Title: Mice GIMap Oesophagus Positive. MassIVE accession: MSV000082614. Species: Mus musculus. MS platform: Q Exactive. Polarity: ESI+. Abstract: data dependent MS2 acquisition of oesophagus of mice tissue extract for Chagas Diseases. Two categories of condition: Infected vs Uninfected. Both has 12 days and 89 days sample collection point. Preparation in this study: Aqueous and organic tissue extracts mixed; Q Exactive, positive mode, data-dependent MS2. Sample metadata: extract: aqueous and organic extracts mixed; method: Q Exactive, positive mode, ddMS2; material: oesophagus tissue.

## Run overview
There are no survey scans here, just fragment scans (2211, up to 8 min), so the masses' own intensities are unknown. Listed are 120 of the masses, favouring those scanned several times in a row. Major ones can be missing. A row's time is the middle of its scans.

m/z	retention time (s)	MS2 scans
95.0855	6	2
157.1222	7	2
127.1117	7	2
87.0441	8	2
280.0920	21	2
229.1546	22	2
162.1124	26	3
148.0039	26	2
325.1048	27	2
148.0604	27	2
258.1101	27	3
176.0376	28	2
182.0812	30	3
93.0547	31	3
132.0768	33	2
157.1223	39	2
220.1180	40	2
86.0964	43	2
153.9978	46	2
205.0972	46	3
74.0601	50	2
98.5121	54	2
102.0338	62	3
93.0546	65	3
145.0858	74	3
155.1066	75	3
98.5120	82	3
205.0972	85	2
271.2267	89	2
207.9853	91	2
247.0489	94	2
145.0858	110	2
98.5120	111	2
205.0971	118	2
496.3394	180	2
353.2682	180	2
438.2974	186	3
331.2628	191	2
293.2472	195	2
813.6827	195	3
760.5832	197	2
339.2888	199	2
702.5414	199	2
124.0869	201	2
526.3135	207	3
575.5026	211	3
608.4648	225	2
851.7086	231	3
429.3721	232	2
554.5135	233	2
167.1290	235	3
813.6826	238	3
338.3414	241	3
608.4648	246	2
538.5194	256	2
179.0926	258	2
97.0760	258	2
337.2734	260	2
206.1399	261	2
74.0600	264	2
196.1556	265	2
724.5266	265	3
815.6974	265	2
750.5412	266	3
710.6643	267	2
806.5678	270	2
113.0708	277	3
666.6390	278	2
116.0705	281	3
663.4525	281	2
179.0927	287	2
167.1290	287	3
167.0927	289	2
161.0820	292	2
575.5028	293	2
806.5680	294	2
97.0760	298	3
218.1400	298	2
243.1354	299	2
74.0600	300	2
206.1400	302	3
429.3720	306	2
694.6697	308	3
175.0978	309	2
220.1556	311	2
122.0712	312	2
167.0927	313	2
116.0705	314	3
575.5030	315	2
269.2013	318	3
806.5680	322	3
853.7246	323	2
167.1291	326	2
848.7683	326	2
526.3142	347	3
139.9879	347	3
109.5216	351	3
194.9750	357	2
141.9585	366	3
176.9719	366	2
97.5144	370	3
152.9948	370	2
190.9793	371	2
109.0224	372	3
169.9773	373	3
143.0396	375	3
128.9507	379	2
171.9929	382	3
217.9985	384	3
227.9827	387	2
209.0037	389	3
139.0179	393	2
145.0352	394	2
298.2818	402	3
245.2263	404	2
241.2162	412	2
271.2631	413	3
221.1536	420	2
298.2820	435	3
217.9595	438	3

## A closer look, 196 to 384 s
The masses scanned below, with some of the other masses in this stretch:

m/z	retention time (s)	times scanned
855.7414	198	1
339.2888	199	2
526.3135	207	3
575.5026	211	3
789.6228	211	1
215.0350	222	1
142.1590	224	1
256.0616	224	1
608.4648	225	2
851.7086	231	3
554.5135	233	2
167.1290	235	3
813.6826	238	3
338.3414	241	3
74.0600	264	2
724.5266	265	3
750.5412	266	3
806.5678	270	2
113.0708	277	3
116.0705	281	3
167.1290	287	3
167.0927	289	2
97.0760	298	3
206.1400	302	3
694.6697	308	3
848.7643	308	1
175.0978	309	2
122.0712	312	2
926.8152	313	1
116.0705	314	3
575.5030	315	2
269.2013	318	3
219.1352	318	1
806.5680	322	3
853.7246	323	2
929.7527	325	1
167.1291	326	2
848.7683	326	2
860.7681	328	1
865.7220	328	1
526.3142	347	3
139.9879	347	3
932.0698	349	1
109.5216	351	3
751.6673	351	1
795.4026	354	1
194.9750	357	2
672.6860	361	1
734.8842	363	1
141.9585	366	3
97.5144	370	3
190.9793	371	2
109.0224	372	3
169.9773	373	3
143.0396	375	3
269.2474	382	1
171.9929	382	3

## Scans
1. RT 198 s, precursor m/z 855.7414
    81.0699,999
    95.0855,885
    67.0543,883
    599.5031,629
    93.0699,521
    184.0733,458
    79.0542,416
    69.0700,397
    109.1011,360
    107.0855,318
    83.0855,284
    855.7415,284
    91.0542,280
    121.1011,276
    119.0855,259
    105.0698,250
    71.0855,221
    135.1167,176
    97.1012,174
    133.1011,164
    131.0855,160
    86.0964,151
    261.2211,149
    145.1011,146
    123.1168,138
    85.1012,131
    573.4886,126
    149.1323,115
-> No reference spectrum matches. No formula scored well. Low-mass fragments fit 95.0855 C7H11+, 93.0699 C7H9+, 81.0699 C6H9+, 79.0542 C6H7+, 67.0543 C5H7+.

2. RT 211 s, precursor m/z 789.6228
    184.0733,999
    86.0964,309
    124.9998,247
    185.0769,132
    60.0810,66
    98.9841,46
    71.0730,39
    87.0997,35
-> Tentatively the lipid PC 36:1 (C44H86NO8P, [M+H]+). What was isolated is the M+1 isotope of that ion.

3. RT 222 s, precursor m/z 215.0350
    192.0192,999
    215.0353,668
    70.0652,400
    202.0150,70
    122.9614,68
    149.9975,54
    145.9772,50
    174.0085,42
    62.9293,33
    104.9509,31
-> Likely iron adduct ion: FeC6H13N3O2+.

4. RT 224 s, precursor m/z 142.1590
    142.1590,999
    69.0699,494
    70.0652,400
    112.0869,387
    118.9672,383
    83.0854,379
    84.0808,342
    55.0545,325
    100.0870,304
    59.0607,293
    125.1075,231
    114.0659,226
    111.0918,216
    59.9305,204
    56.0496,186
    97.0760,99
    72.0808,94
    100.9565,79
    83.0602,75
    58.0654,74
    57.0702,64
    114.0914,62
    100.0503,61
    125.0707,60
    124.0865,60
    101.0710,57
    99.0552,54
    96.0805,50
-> Fragment formulas: 84.0808 C5H10N+, 83.0854 C6H11+, 70.0652 C4H8N+, 69.0699 C5H9+. The ion is C9H20N+.

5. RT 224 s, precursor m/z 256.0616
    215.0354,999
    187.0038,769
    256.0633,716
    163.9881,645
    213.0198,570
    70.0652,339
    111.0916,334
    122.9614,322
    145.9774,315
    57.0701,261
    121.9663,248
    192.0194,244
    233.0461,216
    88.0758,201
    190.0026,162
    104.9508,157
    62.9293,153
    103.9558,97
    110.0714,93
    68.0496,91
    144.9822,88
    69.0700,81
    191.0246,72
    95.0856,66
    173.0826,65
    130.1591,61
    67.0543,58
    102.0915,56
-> Likely iron adduct ion: FeC8H16N4O2+.

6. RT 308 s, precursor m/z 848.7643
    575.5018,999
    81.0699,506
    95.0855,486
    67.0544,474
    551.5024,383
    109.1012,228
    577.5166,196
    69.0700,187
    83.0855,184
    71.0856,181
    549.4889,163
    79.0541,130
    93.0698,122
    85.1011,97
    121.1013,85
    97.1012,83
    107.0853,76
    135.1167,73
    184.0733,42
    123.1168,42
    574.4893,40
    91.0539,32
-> Ion formula probably C53H100NO6+.

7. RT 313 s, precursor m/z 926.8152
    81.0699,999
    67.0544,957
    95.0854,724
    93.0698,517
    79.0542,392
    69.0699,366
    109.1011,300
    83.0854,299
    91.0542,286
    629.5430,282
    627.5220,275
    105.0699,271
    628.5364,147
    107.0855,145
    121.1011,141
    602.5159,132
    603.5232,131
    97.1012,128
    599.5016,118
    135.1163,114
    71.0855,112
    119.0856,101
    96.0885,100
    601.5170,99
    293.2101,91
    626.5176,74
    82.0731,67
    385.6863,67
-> Fragments: 95.0854 C7H11+, 93.0698 C7H9+, 81.0699 C6H9+, 67.0544 C5H7+. Ion formula probably C59H108NO6+.

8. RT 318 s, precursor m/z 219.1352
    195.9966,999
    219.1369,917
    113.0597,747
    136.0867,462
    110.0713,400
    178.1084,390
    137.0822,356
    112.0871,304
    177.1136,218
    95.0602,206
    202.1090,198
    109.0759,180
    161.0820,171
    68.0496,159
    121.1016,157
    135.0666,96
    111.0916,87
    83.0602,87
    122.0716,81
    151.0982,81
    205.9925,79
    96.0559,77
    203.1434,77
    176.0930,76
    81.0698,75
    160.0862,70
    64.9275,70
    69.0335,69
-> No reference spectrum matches. No formula scored well. Precursor loses NH3 to 202.1090. Low-mass fragments fit 137.0822 C6H9N4+, 136.0867 C7H10N3+, 113.0597 C6H9O2+, 112.0871 C5H10N3+, 110.0713 C5H8N3+.

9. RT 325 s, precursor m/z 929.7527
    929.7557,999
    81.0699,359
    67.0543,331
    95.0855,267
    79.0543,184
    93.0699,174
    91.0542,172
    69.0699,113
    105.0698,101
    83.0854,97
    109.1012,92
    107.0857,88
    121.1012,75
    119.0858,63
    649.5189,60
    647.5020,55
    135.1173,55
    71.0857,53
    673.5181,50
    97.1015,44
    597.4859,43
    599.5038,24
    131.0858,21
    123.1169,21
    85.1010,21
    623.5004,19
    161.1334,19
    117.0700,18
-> Fragments: 95.0855 C7H11+, 81.0699 C6H9+, 67.0543 C5H7+. Ion C59H102NaO6+, likely [M+Na]+ of C59H102O6; structure open.

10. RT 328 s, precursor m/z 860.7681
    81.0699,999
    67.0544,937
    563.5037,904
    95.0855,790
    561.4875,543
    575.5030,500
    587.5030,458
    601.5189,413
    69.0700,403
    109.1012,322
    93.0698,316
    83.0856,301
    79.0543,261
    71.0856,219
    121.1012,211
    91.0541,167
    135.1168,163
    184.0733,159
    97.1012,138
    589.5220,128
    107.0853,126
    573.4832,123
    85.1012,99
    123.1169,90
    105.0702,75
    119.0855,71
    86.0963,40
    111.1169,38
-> [M+NH4]+ of TG 51:3, C54H98O6 (rule-based lipid annotation).

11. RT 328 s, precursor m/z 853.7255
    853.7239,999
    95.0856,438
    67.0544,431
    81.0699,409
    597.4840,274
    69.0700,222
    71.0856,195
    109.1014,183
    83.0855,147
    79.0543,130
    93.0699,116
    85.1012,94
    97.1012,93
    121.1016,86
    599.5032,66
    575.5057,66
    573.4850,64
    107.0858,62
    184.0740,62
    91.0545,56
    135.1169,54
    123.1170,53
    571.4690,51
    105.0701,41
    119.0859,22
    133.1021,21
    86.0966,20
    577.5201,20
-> Peaks explained: 597.4840 C37H66NaO4+, 95.0856 C7H11+, 81.0699 C6H9+, 67.0544 C5H7+. Ion C53H98NaO6+, likely [M+Na]+ of C53H98O6; structure open.

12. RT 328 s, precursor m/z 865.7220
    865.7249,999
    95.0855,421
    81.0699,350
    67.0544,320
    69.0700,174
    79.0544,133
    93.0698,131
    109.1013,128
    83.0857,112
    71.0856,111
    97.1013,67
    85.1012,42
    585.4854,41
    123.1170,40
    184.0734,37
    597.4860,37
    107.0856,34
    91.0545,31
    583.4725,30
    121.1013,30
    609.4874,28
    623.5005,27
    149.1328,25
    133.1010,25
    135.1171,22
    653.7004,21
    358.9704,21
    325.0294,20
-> Elutes with scan 10, and together they fit one molecule, C54H98O6, as [M+NH4]+ there and [M+Na]+ here. The ion is then C54H98NaO6+.

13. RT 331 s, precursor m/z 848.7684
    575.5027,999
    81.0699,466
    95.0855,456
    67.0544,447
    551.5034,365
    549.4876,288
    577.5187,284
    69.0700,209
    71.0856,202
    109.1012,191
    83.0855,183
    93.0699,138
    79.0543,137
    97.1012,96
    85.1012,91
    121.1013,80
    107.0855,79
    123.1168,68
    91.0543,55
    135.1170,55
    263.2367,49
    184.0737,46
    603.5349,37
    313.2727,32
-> Elutes with scan 11, and the two masses fit one molecule, C53H98O6, as [M+Na]+ there and [M+NH4]+ here. Peaks explained: 575.5027 C37H67O4+, 95.0855 C7H11+, 81.0699 C6H9+, 67.0544 C5H7+. Level 3: TG 50:2 | C53H98O6 | [M+NH4]+.

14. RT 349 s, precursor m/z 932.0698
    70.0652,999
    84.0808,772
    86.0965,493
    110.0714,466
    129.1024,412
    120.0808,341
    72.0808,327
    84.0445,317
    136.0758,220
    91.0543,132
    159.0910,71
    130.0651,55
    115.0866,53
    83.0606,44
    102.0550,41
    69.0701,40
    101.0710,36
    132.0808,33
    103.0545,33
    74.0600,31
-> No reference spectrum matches. No formula scored well. Low-mass fragments fit 129.1024 C6H13N2O+, 110.0714 C5H8N3+, 86.0965 C5H12N+, 84.0808 C5H10N+, 70.0652 C4H8N+.

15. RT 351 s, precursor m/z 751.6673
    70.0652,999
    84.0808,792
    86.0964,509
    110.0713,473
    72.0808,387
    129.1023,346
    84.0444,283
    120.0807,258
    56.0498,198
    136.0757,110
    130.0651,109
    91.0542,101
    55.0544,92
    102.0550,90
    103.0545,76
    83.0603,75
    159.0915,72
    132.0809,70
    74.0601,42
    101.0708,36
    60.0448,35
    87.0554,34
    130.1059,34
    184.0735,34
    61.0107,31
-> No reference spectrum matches. Tentative formulas, best first: C44H87N4O5+, score 0.09. Low-mass fragments fit 110.0713 C5H8N3+, 86.0964 C5H12N+, 84.0808 C5H10N+, 72.0808 C4H10N+, 70.0652 C4H8N+.

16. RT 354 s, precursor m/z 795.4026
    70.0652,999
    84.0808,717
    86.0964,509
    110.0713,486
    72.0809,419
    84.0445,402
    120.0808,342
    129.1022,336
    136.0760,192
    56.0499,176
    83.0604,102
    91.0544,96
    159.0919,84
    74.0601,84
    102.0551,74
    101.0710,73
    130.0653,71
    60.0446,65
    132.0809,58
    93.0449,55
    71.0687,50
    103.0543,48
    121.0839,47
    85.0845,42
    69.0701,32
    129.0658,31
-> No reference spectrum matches. No formula scored well. Low-mass fragments fit 110.0713 C5H8N3+, 86.0964 C5H12N+, 84.0808 C5H10N+, 72.0809 C4H10N+, 70.0652 C4H8N+.

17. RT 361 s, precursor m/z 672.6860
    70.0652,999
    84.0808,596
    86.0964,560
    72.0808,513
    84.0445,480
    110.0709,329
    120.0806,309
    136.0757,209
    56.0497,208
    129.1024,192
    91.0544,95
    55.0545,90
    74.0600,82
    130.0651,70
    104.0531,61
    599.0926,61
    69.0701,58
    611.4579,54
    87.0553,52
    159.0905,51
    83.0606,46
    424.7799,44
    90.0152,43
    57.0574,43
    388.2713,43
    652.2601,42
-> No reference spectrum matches. No formula scored well. Low-mass fragments fit 86.0964 C5H12N+, 84.0808 C5H10N+, 84.0445 C4H6NO+, 72.0808 C4H10N+, 70.0652 C4H8N+.

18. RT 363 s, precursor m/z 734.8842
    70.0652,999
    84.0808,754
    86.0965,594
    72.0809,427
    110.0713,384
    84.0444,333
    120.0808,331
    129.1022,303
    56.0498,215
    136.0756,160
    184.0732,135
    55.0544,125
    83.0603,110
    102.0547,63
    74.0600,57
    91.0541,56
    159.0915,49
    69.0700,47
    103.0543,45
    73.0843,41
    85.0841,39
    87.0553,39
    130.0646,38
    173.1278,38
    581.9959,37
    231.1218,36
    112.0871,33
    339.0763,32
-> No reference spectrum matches. No formula scored well. Low-mass fragments fit 110.0713 C5H8N3+, 86.0965 C5H12N+, 84.0808 C5H10N+, 72.0809 C4H10N+, 70.0652 C4H8N+.

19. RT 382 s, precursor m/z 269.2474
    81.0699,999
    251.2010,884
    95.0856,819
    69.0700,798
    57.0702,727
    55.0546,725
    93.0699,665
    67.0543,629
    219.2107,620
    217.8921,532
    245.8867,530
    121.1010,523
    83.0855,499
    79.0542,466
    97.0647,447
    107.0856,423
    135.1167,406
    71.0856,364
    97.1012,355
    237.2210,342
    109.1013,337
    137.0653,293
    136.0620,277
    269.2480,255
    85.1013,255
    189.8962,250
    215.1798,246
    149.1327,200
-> Ion C17H33O2+, likely [M+H]+ of C17H32O2; structure open.

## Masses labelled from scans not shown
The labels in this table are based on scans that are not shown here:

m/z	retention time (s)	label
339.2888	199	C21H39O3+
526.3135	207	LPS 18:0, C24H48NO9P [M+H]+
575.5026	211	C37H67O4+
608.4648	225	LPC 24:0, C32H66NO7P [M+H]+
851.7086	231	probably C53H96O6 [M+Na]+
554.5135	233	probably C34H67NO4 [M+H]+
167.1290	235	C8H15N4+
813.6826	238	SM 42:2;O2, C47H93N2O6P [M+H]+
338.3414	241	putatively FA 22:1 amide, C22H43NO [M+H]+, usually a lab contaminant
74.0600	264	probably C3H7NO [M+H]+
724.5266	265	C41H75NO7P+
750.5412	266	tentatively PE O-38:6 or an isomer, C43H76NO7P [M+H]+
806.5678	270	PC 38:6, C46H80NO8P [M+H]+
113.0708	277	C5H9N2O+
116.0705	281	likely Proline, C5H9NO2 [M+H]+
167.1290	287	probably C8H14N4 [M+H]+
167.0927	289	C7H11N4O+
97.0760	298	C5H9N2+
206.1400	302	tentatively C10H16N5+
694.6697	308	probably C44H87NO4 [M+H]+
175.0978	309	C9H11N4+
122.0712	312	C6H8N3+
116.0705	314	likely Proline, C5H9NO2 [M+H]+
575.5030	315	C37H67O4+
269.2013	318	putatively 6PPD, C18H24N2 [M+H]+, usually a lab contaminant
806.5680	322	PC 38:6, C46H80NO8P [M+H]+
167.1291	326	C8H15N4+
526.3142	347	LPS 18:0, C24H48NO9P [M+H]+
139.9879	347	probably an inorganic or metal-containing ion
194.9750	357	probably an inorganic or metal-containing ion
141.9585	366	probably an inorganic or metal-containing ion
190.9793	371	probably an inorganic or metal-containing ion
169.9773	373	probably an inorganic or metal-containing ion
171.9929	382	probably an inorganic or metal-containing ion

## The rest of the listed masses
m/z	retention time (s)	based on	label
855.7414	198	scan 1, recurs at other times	unassigned (perhaps background, or a peak's tail)
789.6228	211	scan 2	perhaps an isotope peak of C44H87NO8P+
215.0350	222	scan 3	probably an iron adduct ion
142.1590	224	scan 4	probably C9H20N+
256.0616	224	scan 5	probably an iron adduct ion
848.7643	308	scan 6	perhaps an isotope peak of C53H100NO6+
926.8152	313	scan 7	tentatively C59H108NO6+
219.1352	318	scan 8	unassigned
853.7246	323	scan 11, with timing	probably [M+Na]+ of the molecule that gives 848.7683 (TG 50:2)
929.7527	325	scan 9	probably C59H102O6 [M+Na]+
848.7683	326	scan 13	TG 50:2, C53H98O6 [M+NH4]+
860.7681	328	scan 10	TG 51:3, C54H98O6 [M+NH4]+
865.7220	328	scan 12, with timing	probably [M+Na]+ of the molecule that gives 860.7681 (TG 51:3)
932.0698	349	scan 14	unassigned
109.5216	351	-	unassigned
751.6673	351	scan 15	unassigned
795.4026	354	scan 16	unassigned
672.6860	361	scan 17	unassigned
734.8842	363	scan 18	unassigned
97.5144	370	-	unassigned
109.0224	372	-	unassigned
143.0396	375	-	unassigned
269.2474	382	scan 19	probably C17H32O2 [M+H]+

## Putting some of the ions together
- At 326 s, 2 masses probably come from one molecule, TG 50:2 (C53H98O6): 848.7683 [M+NH4]+ and 853.7246 [M+Na]+.
- At 328 s, 2 masses probably come from one molecule, TG 51:3 (C54H98O6): 860.7681 [M+NH4]+ and 865.7220 [M+Na]+.